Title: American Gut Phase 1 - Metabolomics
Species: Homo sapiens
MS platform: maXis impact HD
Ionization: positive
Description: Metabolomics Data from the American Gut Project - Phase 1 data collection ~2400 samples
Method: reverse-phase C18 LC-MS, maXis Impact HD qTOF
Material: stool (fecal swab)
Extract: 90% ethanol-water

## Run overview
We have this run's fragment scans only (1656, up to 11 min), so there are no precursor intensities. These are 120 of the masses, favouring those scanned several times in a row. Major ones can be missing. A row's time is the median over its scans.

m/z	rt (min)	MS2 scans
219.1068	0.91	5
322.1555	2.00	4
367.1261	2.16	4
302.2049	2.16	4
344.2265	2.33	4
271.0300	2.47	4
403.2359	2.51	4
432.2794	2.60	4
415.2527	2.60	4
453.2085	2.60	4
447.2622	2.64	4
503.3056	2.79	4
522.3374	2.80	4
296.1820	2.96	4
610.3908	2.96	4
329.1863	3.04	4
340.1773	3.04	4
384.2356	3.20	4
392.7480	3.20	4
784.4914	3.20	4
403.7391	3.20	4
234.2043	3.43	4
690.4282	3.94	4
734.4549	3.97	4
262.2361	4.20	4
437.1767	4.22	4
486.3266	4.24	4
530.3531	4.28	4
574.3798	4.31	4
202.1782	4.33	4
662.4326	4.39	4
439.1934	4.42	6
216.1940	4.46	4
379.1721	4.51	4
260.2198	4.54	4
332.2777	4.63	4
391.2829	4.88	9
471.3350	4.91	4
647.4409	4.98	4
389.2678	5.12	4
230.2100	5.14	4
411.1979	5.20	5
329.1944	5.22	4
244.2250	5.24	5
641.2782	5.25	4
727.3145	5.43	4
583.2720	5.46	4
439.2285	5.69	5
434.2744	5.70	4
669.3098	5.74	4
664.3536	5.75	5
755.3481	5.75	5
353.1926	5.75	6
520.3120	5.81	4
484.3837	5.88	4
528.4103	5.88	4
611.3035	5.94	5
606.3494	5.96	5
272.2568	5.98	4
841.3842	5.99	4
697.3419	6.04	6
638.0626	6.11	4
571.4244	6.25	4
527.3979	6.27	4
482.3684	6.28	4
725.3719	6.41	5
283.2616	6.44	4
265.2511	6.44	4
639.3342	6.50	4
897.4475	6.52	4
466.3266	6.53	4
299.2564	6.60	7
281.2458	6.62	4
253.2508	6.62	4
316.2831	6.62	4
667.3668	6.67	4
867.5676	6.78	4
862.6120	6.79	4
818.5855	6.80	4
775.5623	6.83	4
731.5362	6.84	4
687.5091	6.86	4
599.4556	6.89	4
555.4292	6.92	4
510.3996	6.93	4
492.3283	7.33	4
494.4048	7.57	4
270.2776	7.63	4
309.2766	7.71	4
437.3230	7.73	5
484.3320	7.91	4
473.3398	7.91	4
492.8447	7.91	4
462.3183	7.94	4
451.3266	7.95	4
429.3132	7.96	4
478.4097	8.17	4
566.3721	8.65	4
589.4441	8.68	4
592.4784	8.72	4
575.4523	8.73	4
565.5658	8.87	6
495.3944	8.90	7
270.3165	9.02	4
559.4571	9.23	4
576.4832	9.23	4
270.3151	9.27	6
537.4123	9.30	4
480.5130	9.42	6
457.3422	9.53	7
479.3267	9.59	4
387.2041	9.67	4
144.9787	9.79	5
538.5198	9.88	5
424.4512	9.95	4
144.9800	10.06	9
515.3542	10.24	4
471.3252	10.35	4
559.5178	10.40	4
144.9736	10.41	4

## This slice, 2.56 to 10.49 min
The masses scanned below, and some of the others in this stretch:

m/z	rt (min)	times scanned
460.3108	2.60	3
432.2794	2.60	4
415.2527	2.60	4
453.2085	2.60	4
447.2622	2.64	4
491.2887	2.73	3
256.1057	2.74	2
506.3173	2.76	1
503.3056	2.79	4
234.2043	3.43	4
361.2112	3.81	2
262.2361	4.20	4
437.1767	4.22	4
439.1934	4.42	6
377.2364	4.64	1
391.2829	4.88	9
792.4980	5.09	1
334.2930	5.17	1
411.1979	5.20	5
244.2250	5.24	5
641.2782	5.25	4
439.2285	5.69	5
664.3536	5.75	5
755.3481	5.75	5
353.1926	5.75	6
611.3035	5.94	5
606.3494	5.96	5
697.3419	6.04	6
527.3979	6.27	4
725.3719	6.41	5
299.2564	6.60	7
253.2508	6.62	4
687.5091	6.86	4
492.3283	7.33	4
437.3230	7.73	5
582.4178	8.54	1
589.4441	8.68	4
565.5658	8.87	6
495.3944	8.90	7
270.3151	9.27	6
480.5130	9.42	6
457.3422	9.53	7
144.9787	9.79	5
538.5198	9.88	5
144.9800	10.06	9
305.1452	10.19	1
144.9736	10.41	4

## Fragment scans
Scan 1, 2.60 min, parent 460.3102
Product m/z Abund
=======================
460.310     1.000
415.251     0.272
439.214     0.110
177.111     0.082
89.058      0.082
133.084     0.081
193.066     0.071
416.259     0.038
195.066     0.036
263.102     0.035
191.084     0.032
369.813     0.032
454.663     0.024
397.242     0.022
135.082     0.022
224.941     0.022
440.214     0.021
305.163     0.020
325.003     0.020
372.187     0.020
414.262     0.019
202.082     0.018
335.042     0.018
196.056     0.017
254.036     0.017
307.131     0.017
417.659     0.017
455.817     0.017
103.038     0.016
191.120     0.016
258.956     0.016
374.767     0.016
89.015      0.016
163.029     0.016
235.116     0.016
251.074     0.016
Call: Losses from the precursor: C2H7N to 415.251. By mass alone: 103.038 C4H7O3+.

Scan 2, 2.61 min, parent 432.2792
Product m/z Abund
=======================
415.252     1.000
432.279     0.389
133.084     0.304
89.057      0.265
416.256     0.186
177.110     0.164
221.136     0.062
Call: Tentatively Nonaethylene glycol, OCCOCCOCCOCCOCCOCCOCCOCCOCCO (C18H38O10, [M+NH4]+). Another ion of the same compound would help confirm this. (p = 0.55).
Annotated peaks: 415.252: C18H39O10+ | 432.279: precursor

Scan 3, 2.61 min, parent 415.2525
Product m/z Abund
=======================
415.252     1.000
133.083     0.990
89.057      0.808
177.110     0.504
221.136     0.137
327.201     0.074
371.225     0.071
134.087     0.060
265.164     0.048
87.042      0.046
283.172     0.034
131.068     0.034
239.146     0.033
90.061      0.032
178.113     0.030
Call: Elutes with scan 2, and together they fit one molecule, C18H38O10, as [M+NH4]+ there and [M+H]+ here. The ion is then C18H39O10+.

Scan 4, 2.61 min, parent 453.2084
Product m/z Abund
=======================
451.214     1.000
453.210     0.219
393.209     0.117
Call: Appears at about the same time as scan 2, and together they fit one molecule, C18H38O10, as [M+NH4]+ there and [M+K]+ here. The ion is then C18H38KO10+.

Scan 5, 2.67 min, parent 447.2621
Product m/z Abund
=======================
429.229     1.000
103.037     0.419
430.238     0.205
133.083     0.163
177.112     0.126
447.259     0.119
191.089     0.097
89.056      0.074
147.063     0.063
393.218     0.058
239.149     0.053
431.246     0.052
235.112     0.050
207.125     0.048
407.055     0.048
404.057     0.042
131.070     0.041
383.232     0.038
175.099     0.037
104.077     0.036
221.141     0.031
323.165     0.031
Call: Ranked ion formulas (unconfirmed): C20H39N4O5S+ 0.29.

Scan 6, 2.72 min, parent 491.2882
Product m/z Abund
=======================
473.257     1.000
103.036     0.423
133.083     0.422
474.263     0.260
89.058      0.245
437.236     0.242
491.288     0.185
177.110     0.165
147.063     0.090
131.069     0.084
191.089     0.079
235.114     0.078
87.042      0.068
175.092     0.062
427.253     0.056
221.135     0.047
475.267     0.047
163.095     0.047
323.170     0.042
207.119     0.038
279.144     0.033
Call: Ranked ion formulas (unconfirmed): C22H43N4O6S+ 0.26.

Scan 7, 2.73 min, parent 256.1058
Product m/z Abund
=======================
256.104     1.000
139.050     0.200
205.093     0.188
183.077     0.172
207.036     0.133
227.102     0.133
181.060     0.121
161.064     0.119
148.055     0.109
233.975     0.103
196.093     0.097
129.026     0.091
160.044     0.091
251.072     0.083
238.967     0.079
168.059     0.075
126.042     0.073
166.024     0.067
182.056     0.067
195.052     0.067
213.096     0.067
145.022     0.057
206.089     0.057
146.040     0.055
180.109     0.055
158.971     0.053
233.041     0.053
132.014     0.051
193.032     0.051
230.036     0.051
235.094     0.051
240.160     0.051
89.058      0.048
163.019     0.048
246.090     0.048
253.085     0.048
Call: By mass alone: 139.050 C6H7N2O2+.

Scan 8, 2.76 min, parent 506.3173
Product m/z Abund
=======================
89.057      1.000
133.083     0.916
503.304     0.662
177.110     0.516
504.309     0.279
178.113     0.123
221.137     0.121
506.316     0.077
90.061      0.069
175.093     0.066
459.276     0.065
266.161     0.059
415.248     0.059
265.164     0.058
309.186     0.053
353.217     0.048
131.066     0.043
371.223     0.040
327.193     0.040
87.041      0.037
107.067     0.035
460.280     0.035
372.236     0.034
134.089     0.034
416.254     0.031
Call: Tentative composition C21H48NO12+. A better scan would help confirm this. Much of the strong signal is not assigned to this ion.

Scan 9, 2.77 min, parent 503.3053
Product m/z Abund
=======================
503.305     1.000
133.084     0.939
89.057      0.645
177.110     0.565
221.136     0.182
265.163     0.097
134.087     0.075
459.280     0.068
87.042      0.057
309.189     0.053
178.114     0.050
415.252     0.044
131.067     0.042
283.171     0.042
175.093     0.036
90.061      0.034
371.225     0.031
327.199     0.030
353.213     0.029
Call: The ion is C22H47O12+. A better scan would help confirm this. Much of the strong signal is not assigned to this ion.

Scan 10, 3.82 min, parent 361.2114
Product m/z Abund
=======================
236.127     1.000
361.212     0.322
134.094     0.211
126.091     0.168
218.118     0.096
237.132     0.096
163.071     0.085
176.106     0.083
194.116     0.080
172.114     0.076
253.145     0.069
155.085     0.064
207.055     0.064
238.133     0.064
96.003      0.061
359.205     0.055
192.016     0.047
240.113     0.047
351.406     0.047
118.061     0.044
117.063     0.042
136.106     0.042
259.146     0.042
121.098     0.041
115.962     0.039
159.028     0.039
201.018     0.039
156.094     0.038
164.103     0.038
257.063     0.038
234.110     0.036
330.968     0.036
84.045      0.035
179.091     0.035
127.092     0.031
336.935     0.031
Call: Tentative composition C20H29N2O4+. (p = 0.54).
Annotated peaks: 121.098: C4H13N2O2+ | 126.091: C7H12NO+ | 155.085: C12H11+ | 163.071: C5H11N2O4+ | 176.106: C11H14NO+ | 218.118: C13H16NO2+ | 236.127: C13H18NO3+ | 361.212: precursor

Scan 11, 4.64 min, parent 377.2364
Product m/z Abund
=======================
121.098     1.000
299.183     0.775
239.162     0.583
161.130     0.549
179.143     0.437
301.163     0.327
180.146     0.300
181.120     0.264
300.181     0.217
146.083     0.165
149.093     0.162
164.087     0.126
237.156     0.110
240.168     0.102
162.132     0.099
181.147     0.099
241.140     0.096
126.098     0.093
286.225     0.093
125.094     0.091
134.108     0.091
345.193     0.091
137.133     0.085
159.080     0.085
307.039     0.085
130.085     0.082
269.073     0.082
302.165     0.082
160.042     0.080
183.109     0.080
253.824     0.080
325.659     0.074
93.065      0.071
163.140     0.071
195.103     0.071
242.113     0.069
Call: Tentative composition C18H34NO7+. What was isolated is the M+1 isotope of that ion.

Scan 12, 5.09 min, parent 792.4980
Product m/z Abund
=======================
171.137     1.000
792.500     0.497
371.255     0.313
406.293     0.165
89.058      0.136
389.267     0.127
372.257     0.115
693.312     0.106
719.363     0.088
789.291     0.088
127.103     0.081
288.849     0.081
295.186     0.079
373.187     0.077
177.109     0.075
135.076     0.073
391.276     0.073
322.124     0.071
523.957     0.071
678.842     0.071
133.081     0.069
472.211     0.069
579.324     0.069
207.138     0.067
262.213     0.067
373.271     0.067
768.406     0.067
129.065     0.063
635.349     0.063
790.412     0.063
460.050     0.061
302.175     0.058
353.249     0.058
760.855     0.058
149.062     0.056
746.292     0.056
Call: Ion C36H74NO17+, likely [M+NH4]+ of C36H70O17; structure open. (p = 0.87). Likely class: Carboxylic acids and derivatives. A better scan would help confirm this.
Annotated peaks: 171.137: C10H19O2+ | 207.138: C13H19O2+ | 302.175: C18H24NO3+ | 371.255: C24H35O3+ | 373.271: C24H37O3+ | 389.267: C24H37O4+ | 406.293: C24H40NO4+ | 579.324: C24H51O15+ | 635.349: C27H55O16+ | 792.500: precursor

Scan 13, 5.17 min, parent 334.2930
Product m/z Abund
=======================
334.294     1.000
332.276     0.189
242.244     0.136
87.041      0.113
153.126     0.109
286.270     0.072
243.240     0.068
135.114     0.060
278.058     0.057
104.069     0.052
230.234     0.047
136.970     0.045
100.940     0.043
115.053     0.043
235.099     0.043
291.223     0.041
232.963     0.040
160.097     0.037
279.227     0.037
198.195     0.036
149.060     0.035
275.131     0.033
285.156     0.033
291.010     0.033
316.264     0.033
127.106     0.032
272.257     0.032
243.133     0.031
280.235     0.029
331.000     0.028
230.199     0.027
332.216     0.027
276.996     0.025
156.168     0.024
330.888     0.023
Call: Tentative composition C18H40NO4+. A better scan would help confirm this.

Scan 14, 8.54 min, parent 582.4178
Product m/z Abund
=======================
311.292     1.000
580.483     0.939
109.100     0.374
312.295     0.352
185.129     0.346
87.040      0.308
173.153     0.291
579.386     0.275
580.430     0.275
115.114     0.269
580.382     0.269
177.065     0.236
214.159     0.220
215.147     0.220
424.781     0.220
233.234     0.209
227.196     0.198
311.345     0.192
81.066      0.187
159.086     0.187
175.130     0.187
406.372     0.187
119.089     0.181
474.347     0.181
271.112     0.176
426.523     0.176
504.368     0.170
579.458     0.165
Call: Losses from the precursor: C6H6 to 504.368. By mass alone: 109.100 C8H13+.

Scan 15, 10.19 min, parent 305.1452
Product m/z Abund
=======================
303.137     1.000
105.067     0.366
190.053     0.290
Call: Tentative composition C14H22N2NaO4+. A better scan would help confirm this.

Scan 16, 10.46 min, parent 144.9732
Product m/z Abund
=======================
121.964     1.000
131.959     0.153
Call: Reads as inorganic or metal-containing ion. (p = 0.80)

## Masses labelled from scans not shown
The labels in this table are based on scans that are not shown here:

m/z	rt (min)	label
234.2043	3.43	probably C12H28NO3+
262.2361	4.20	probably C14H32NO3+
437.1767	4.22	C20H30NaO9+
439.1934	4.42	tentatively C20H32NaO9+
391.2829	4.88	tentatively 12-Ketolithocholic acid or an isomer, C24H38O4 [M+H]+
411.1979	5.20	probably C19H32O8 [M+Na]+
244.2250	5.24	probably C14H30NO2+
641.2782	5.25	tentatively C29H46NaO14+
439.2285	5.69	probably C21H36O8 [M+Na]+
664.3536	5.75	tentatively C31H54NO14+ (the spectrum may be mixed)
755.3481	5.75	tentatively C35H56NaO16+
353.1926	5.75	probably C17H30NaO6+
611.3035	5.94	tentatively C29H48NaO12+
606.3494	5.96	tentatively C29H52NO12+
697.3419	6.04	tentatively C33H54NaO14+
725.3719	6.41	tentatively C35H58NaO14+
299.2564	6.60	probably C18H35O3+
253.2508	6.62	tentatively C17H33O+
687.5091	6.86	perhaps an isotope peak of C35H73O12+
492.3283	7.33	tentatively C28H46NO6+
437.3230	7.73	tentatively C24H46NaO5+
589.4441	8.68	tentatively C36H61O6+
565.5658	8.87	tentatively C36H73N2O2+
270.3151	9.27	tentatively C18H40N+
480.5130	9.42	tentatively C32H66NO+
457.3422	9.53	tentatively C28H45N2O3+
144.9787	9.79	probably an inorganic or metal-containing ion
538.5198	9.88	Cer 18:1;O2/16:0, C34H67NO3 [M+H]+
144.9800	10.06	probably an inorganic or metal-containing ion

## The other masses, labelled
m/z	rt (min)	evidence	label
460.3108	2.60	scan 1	unassigned
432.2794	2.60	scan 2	tentatively Nonaethylene glycol, C18H38O10 [M+NH4]+, usually a lab contaminant
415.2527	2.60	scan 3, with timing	probably [M+H]+ of the molecule that gives 432.2794 (tentatively Nonaethylene glycol), usually a lab contaminant
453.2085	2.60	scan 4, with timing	probably [M+K]+ of the molecule that gives 432.2794 (tentatively Nonaethylene glycol), usually a lab contaminant
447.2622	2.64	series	probably a PEG-type polymer or detergent, in a series 44.026 Da apart in neutral mass
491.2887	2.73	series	probably a PEG-type polymer or detergent, in a series 44.026 Da apart in neutral mass
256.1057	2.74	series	probably a PEG-type polymer or detergent, in a series 44.026 Da apart in neutral mass
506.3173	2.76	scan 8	tentatively C21H48NO12+ (the spectrum may be mixed)
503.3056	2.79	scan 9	probably C22H47O12+ (the spectrum may be mixed)
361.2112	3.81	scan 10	tentatively C20H29N2O4+
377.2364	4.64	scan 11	perhaps an isotope peak of C18H34NO7+
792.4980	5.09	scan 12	probably C36H70O17 [M+NH4]+
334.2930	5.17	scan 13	tentatively C18H40NO4+
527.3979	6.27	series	probably a PEG-type polymer or detergent, in a series 44.026 Da apart in neutral mass
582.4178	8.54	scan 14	unassigned
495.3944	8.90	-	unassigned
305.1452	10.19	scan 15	tentatively C14H22N2NaO4+
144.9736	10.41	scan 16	probably an inorganic or metal-containing ion

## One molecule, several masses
- At 2.60 min, 3 masses probably come from one molecule, tentatively Nonaethylene glycol (C18H38O10), usually a lab contaminant: 432.2794 [M+NH4]+, 415.2527 [M+H]+ and 453.2085 [M+K]+.